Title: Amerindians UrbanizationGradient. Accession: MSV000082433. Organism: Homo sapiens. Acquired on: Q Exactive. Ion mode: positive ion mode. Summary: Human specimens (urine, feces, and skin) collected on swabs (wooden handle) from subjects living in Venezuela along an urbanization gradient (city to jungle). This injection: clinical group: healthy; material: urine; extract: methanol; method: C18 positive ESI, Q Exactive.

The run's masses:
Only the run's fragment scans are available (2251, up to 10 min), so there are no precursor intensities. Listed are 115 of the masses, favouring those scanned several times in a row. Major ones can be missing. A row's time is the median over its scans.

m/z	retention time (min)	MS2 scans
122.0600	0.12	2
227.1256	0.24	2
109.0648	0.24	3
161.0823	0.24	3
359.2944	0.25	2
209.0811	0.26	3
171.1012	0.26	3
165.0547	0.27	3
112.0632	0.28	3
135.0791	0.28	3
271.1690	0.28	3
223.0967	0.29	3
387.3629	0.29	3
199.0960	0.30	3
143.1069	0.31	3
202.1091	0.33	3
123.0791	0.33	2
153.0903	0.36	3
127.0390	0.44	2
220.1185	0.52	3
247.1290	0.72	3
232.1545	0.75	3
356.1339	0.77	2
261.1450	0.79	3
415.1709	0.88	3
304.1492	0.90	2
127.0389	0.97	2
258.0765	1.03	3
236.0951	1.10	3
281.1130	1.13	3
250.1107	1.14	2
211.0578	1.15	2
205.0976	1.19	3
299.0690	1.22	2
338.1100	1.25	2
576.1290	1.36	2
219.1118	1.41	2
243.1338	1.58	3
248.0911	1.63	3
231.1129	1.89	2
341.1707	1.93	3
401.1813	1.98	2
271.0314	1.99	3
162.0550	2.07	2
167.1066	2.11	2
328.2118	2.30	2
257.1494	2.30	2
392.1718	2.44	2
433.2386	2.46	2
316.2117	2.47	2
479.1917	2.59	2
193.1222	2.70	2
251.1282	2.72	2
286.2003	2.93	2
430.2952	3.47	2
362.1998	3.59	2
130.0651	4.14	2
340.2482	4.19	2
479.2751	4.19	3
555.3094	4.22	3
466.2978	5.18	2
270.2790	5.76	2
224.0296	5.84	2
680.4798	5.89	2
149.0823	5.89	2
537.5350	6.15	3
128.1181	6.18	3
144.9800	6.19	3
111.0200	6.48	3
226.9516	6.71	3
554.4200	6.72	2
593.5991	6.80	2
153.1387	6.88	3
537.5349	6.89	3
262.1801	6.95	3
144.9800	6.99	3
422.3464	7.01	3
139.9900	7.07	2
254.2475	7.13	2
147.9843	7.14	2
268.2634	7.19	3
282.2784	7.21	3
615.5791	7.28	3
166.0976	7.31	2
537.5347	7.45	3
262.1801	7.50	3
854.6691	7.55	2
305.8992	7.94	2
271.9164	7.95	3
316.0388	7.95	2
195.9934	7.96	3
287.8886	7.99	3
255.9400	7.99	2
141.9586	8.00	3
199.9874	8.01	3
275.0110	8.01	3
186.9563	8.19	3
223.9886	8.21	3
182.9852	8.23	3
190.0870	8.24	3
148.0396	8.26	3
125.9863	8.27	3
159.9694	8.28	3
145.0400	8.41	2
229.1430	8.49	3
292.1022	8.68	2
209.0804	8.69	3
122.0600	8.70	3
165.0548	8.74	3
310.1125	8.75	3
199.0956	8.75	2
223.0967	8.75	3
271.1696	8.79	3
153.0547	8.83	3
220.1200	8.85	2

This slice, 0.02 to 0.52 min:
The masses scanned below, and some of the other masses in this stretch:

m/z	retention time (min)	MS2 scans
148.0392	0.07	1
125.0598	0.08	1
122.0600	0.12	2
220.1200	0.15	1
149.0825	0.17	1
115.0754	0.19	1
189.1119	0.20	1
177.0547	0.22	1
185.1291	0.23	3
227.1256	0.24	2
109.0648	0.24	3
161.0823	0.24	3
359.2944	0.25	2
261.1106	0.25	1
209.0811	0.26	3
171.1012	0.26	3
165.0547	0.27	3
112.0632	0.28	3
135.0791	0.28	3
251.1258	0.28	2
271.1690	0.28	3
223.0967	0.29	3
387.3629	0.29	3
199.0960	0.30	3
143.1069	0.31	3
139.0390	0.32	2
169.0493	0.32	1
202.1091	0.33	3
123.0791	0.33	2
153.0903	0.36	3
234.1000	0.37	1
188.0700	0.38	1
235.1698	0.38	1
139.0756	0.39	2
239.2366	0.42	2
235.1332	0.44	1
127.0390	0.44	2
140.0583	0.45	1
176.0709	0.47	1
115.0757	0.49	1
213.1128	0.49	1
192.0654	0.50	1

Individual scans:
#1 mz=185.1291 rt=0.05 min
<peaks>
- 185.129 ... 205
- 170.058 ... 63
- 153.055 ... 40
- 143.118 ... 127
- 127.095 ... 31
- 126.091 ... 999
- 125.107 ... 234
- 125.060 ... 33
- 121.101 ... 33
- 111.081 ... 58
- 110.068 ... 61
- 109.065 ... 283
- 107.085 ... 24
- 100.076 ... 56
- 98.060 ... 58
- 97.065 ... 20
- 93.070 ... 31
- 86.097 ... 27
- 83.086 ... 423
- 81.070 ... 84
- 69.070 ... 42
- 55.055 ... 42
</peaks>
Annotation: Ion C9H17N2O2+, likely [M+H]+ of C9H16N2O2; structure open.
Chance of each structure for C9H16N2O2 [M+H]+:
  0.35 N-[3-(2-oxopyrrolidin-1-yl)propyl]acetamide, CC(=O)NCCCN1CCCC1=O
  0.65 other
Peak formulas, by exact mass:
  185.129 = C9H17N2O2+ (precursor)
  143.118 = C7H15N2O+
  126.091 = C7H12NO+
  125.107 = C7H13N2+
  111.081 = C7H11O+
  109.065 = C7H9O+
  100.076 = C5H10NO+
  98.060 = C5H8NO+
  83.086 = C6H11+
  81.070 = C6H9+
  69.070 = C5H9+
  55.055 = C4H7+

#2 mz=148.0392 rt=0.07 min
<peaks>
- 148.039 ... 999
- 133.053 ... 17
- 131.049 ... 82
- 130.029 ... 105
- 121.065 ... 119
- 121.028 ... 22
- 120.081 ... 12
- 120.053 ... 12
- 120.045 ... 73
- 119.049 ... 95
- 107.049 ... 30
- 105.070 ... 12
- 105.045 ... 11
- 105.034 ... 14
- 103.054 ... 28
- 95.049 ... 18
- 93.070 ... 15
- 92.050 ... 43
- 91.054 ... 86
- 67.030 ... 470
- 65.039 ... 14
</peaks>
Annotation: Ion formula C8H6NO2+; adduct and structure open.

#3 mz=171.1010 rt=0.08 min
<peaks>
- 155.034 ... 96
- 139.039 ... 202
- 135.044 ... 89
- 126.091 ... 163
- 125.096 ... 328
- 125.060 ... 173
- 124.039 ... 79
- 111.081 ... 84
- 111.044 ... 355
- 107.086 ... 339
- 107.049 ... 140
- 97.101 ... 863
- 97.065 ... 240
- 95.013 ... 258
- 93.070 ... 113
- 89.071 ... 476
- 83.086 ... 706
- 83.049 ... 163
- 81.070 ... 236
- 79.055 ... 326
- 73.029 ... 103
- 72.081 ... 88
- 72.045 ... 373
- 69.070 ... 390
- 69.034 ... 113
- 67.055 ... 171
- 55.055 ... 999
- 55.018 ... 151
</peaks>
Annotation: Ion formula C9H15O3+; adduct and structure open.
Chance of each structure:
  0.23 Azelaic acid, O=C(O)CCCCCCCC(=O)O as [M+H-H2O]+
  0.04 3-pentan-3-yloxolane-2,5-dione, CCC(CC)C1CC(=O)OC1=O as [M+H]+
  0.73 other
Peak formulas, by exact mass:
  125.096 = C8H13O+
  125.060 = C7H9O2+
  111.081 = C7H11O+
  111.044 = C6H7O2+
  107.086 = C8H11+
  107.049 = C7H7O+
  97.101 = C7H13+
  97.065 = C6H9O+
  93.070 = C7H9+
  83.086 = C6H11+
  83.049 = C5H7O+
  81.070 = C6H9+
  79.055 = C6H7+
  73.029 = C3H5O2+
  69.070 = C5H9+
  69.034 = C4H5O+
  67.055 = C5H7+
  55.055 = C4H7+
  55.018 = C3H3O+

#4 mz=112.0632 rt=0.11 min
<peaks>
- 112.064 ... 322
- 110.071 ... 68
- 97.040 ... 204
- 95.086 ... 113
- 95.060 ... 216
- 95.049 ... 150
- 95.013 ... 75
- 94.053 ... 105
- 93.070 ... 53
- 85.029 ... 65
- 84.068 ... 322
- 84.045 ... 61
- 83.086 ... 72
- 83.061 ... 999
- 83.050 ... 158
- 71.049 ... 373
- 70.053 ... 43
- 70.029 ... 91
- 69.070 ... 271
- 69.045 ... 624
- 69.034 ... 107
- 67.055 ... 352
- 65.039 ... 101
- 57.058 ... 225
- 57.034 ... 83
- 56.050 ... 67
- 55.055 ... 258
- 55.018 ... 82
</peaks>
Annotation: Mass differences fit H2O to 94.053, CO to 84.068. By mass alone: 97.040 C4H5N2O+, 95.060 C5H7N2+, 84.045 C4H6NO+, 83.061 C4H7N2+, 83.050 C5H7O+, 71.049 C4H7O+, 70.029 C3H4NO+, 69.045 C3H5N2+, 69.034 C4H5O+, 67.055 C5H7+, 65.039 C5H5+, 57.034 C3H5O+, 56.050 C3H6N+, 55.055 C4H7+, 55.018 C3H3O+.

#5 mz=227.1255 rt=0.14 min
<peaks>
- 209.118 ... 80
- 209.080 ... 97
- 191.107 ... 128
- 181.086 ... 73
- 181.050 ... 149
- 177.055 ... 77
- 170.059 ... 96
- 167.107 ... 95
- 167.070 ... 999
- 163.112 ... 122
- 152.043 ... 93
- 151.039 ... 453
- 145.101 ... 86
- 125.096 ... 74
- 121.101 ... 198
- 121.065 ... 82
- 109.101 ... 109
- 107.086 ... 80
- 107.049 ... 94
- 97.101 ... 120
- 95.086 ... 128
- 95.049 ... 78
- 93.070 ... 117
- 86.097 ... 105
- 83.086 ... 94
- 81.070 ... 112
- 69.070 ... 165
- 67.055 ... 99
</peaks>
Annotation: By mass alone: 97.101 C7H13+, 86.097 C5H12N+, 83.086 C6H11+, 69.070 C5H9+.

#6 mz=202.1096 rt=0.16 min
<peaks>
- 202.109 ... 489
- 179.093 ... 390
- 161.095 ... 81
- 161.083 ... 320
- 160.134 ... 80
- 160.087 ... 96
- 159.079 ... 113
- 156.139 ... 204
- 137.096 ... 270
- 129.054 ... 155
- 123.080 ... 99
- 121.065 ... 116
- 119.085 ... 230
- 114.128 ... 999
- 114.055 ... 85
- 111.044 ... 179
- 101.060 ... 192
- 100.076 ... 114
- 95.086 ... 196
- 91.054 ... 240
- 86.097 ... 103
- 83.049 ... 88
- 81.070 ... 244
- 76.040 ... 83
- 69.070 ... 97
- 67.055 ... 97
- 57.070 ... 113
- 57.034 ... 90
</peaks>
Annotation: Best ion formula, uncertain: C10H12N5+. A better scan would help confirm this. Some main peaks are unassigned, so the spectrum may be mixed.

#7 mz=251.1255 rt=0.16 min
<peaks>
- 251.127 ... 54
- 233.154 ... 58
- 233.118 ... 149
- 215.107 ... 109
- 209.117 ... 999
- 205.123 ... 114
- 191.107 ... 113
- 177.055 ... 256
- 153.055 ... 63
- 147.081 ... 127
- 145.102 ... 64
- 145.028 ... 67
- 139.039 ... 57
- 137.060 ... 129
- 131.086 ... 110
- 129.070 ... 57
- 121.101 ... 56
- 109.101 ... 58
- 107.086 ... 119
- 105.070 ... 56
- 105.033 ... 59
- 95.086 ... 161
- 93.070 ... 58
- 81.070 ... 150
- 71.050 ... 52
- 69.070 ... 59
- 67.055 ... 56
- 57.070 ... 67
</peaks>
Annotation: Reads as magnesium adduct ion (MgC14H17N3+).

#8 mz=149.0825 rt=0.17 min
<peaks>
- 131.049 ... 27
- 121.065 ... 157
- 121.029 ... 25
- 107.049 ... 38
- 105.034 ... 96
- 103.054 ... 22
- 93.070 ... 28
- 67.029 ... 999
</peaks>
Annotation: By mass alone: 121.065 C8H9O+, 67.029 C3H3N2+. Formula candidates: C7H9N4+, score 0.20.

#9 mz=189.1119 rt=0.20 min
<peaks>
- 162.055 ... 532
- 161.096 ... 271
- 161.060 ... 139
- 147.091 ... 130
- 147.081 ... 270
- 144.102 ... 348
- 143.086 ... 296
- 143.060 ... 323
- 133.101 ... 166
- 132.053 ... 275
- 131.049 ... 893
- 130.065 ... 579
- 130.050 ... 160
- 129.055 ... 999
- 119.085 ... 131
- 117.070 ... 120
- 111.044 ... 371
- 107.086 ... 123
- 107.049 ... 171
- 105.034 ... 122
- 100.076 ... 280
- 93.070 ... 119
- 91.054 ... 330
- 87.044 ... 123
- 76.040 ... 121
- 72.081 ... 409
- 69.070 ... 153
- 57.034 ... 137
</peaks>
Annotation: Ion C9H17O4+, likely [M+H]+ of C9H16O4; structure open. Some main peaks are unassigned, so the spectrum may be mixed.

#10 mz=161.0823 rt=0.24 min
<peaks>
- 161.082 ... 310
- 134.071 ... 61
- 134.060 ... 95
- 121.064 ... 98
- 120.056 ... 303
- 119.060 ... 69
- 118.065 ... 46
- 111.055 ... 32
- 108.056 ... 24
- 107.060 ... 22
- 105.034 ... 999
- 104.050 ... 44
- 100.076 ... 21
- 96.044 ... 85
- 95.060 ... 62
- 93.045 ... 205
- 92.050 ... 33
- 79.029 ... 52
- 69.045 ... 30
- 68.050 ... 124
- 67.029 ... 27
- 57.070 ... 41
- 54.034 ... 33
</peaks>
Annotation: Best ion formula, uncertain: C8H9N4+.

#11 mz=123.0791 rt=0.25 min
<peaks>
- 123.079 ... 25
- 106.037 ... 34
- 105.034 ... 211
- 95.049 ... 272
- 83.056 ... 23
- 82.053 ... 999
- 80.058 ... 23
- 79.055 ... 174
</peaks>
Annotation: By mass alone: 95.049 C6H7O+, 79.055 C6H7+.

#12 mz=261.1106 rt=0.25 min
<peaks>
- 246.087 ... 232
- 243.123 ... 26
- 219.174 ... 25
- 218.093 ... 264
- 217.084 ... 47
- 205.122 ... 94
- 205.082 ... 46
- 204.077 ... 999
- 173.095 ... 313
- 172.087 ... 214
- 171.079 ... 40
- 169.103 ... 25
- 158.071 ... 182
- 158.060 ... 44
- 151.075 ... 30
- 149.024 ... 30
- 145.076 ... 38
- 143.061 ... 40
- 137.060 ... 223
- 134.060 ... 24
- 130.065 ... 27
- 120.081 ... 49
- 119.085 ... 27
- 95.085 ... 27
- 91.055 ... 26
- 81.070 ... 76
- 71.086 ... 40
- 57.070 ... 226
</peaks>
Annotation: Best ion formula, uncertain: C13H18NaO4+. This ion alone may not settle the call.

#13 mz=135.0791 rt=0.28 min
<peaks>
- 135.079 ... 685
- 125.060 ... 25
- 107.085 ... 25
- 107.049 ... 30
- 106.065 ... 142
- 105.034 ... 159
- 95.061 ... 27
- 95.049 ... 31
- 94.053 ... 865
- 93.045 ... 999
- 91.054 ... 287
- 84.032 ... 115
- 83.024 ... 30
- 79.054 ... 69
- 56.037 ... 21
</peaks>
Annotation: By mass alone: 106.065 C7H8N+, 93.045 C5H5N2+, 91.054 C7H7+, 79.054 C6H7+.

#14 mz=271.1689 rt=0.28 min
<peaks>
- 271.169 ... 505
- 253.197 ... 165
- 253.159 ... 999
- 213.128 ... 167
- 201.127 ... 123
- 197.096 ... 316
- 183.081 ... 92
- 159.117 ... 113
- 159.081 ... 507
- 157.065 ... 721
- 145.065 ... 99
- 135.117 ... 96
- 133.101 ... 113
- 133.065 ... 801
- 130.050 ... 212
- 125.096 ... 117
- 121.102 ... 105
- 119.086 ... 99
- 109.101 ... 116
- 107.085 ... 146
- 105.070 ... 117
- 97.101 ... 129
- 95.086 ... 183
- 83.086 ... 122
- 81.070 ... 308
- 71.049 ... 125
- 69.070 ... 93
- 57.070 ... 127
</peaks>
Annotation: Best ion formula, uncertain: C18H23O2+.
Peak formulas, by exact mass:
  271.169 = C18H23O2+ (precursor)
  253.159 = C18H21O+
  213.128 = C15H17O+
  201.127 = C14H17O+
  197.096 = C14H13O+
  183.081 = C13H11O+
  159.117 = C12H15+
  159.081 = C11H11O+
  157.065 = C11H9O+
  145.065 = C10H9O+
  135.117 = C10H15+
  133.101 = C10H13+
  133.065 = C9H9O+
  125.096 = C8H13O+
  121.102 = C9H13+
  119.086 = C9H11+
  109.101 = C8H13+
  107.085 = C8H11+
  105.070 = C8H9+
  97.101 = C7H13+
  95.086 = C7H11+
  83.086 = C6H11+
  81.070 = C6H9+
  71.049 = C4H7O+
  69.070 = C5H9+
  57.070 = C4H9+

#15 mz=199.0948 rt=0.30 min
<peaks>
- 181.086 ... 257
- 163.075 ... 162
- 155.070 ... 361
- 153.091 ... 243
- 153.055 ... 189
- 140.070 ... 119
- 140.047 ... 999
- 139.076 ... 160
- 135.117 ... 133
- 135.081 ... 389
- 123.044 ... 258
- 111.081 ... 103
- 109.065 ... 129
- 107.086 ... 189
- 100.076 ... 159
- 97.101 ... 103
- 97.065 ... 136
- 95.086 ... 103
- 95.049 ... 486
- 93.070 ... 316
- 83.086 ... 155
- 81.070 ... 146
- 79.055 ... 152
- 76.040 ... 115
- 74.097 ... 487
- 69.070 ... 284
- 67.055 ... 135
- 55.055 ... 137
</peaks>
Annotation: Mass differences fit H2O to 181.086. By mass alone: 155.070 C8H11O3+, 153.055 C8H9O3+, 135.081 C9H11O+, 123.044 C7H7O2+, 111.081 C7H11O+, 109.065 C7H9O+, 107.086 C8H11+, 97.101 C7H13+, 97.065 C6H9O+, 95.086 C7H11+, 95.049 C6H7O+, 93.070 C7H9+, 83.086 C6H11+, 81.070 C6H9+, 79.055 C6H7+, 76.040 C2H6NO2+, 69.070 C5H9+, 55.055 C4H7+.

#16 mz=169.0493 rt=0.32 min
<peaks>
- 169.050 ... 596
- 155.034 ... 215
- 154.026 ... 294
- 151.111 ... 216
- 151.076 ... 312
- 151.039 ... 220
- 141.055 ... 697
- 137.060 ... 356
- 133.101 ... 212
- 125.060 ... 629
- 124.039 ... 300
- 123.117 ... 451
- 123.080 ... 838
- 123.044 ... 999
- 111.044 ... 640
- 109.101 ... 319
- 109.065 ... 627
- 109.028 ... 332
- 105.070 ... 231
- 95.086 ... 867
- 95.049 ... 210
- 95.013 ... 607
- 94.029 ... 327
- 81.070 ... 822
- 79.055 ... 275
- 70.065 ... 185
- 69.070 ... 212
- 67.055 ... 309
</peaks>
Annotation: Mass differences fit CO to 141.055, CO2 to 125.060, CH2O2 to 123.044, C2H4O2 to 109.028. By mass alone: 155.034 C7H7O4+, 125.060 C7H9O2+, 124.039 C6H6NO2+, 123.044 C7H7O2+, 111.044 C6H7O2+, 109.065 C7H9O+, 109.028 C6H5O2+, 95.013 C5H3O2+, 94.029 C5H4NO+, 81.070 C6H9+, 79.055 C6H7+, 69.070 C5H9+, 67.055 C5H7+.

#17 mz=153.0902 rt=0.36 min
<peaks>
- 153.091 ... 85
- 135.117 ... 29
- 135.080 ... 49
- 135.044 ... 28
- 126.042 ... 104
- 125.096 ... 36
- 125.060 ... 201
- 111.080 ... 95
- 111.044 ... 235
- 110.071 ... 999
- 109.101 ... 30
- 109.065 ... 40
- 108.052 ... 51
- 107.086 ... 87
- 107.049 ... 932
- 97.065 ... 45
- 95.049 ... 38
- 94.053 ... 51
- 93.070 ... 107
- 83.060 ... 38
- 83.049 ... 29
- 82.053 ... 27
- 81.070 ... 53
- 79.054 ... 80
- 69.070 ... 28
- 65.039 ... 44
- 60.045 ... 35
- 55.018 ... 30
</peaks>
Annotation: Ion formula C9H13O2+; adduct and structure open.
Peak formulas, by exact mass:
  153.091 = C9H13O2+ (precursor)
  135.080 = C9H11O+
  125.060 = C7H9O2+
  111.080 = C7H11O+
  111.044 = C6H7O2+
  107.086 = C8H11+
  107.049 = C7H7O+
  97.065 = C6H9O+
  93.070 = C7H9+
  81.070 = C6H9+
  79.054 = C6H7+
  65.039 = C5H5+

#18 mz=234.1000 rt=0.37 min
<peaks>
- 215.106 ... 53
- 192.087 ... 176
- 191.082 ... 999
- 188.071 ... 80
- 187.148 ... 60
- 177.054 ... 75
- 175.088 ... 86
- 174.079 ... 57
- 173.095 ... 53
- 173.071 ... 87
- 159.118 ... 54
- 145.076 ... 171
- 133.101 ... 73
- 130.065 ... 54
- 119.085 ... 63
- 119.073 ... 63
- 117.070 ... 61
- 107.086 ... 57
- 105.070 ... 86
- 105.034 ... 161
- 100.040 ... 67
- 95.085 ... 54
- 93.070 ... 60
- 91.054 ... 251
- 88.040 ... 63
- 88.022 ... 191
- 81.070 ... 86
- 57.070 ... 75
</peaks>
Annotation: By mass alone: 145.076 C9H9N2+, 130.065 C9H8N+, 117.070 C9H9+, 105.070 C8H9+, 100.040 C4H6NO2+, 95.085 C7H11+, 93.070 C7H9+, 91.054 C7H7+, 88.040 C3H6NO2+, 81.070 C6H9+, 57.070 C4H9+.

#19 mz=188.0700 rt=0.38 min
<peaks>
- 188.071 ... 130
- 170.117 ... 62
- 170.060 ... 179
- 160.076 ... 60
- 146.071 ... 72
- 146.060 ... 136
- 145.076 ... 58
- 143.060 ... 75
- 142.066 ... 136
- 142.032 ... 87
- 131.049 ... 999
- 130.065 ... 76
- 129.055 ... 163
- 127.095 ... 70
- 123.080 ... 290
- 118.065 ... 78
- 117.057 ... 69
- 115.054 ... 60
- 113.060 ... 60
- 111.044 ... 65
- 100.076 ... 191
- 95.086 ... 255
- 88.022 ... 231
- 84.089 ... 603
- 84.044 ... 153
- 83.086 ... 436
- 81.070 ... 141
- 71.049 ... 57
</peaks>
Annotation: Ion formula C11H10NO2+; adduct and structure open.

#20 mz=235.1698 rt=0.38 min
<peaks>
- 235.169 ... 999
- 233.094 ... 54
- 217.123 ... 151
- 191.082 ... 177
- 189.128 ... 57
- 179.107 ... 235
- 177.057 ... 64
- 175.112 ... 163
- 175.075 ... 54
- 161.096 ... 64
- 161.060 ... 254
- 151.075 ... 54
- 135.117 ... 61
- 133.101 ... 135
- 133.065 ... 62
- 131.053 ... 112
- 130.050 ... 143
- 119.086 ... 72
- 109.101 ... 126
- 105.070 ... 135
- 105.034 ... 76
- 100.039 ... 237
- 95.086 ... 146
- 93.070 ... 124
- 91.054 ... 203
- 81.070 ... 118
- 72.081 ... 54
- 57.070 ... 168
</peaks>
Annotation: Ion C15H23O2+, likely [M+H]+ of C15H22O2; structure open.
Peak formulas, by exact mass:
  235.169 = C15H23O2+ (precursor)
  189.128 = C13H17O+
  179.107 = C11H15O2+
  175.112 = C12H15O+
  161.096 = C11H13O+
  151.075 = C9H11O2+
  135.117 = C10H15+
  133.101 = C10H13+
  133.065 = C9H9O+
  119.086 = C9H11+
  109.101 = C8H13+
  105.070 = C8H9+
  105.034 = C7H5O+
  95.086 = C7H11+
  93.070 = C7H9+
  91.054 = C7H7+
  81.070 = C6H9+
  57.070 = C4H9+

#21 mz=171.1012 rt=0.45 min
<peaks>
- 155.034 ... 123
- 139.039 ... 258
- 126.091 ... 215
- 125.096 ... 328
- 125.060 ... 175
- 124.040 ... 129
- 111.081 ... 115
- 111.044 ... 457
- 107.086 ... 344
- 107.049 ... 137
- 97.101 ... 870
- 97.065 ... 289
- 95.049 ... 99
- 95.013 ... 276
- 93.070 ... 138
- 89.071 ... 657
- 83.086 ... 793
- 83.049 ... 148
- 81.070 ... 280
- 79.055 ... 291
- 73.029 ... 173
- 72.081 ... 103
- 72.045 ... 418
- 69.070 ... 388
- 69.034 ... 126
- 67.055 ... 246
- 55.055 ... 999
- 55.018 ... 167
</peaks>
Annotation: Ion formula C9H15O3+; adduct and structure open.
Chance of each structure:
  0.23 Azelaic acid, O=C(O)CCCCCCCC(=O)O as [M+H-H2O]+
  0.04 3-pentan-3-yloxolane-2,5-dione, CCC(CC)C1CC(=O)OC1=O as [M+H]+
  0.73 other
Peak formulas, by exact mass:
  125.096 = C8H13O+
  125.060 = C7H9O2+
  111.081 = C7H11O+
  111.044 = C6H7O2+
  107.086 = C8H11+
  107.049 = C7H7O+
  97.101 = C7H13+
  97.065 = C6H9O+
  95.049 = C6H7O+
  93.070 = C7H9+
  83.086 = C6H11+
  83.049 = C5H7O+
  81.070 = C6H9+
  79.055 = C6H7+
  73.029 = C3H5O2+
  69.070 = C5H9+
  69.034 = C4H5O+
  67.055 = C5H7+
  55.055 = C4H7+
  55.018 = C3H3O+

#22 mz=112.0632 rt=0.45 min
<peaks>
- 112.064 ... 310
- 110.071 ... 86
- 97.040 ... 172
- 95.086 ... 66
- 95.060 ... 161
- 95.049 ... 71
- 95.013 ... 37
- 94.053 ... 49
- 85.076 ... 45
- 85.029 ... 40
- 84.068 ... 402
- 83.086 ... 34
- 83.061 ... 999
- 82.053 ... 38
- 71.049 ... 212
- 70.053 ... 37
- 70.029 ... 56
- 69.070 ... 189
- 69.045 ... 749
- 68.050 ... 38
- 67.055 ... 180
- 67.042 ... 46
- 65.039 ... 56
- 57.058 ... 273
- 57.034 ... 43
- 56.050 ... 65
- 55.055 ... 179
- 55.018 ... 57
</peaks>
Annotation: Mass differences fit CO to 84.068. By mass alone: 97.040 C4H5N2O+, 95.060 C5H7N2+, 83.061 C4H7N2+, 71.049 C4H7O+, 70.029 C3H4NO+, 69.045 C3H5N2+, 67.055 C5H7+, 65.039 C5H5+, 56.050 C3H6N+, 55.055 C4H7+, 55.018 C3H3O+.

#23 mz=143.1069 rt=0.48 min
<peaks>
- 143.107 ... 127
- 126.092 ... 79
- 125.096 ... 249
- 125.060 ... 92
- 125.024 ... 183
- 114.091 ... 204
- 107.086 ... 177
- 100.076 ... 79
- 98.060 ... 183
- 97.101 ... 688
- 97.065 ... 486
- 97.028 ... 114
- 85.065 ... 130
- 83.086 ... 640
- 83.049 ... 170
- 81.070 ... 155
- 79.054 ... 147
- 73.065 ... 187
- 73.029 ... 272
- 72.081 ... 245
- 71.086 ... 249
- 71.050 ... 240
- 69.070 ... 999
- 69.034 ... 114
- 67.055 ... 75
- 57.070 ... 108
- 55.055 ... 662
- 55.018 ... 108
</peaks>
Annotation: Ion C8H15O2+, likely [M+H]+ of C8H14O2; structure open.
Chance of each structure for C8H14O2 [M+H]+:
  0.10 CCCC1CCCC(=O)O1
  0.90 other
Peak formulas, by exact mass:
  143.107 = C8H15O2+ (precursor)
  125.096 = C8H13O+
  107.086 = C8H11+
  97.101 = C7H13+
  97.065 = C6H9O+
  85.065 = C5H9O+
  83.086 = C6H11+
  83.049 = C5H7O+
  81.070 = C6H9+
  79.054 = C6H7+
  73.065 = C4H9O+
  73.029 = C3H5O2+
  71.086 = C5H11+
  71.050 = C4H7O+
  69.070 = C5H9+
  69.034 = C4H5O+
  67.055 = C5H7+
  57.070 = C4H9+
  55.055 = C4H7+
  55.018 = C3H3O+

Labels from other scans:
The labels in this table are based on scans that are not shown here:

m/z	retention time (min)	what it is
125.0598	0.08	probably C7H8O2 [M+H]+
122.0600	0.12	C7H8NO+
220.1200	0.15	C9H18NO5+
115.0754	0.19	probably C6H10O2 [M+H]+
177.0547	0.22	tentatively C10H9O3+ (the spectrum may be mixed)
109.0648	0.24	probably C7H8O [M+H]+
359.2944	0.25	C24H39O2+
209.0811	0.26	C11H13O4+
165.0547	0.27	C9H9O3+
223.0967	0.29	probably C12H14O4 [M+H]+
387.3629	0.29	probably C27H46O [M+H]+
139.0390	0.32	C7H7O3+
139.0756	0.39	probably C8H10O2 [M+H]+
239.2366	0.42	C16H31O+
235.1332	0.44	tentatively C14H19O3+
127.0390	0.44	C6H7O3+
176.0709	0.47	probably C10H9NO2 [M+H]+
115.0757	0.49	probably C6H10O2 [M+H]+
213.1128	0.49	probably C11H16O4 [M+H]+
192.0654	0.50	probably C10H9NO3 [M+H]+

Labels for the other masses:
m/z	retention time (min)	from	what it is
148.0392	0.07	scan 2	probably C8H6NO2+
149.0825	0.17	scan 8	unknown
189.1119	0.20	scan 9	probably C9H16O4 [M+H]+ (the spectrum may be mixed)
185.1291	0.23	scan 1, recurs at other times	probably C9H16N2O2 [M+H]+ (perhaps background, or a peak's tail)
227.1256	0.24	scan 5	unknown
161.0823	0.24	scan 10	tentatively C8H9N4+
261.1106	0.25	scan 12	tentatively C13H18NaO4+
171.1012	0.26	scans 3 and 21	C9H15O3+
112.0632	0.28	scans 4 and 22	unknown
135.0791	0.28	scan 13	unknown
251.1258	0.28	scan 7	probably a magnesium adduct ion
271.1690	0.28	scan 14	tentatively C18H23O2+
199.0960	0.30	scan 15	unknown
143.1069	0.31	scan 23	probably C8H14O2 [M+H]+
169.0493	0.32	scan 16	unknown
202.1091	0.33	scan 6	tentatively C10H12N5+ (the spectrum may be mixed)
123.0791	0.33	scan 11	unknown
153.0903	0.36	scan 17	C9H13O2+
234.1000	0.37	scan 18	unknown
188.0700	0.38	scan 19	probably C11H10NO2+
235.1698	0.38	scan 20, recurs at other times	probably C15H22O2 [M+H]+ (perhaps background, or a peak's tail)
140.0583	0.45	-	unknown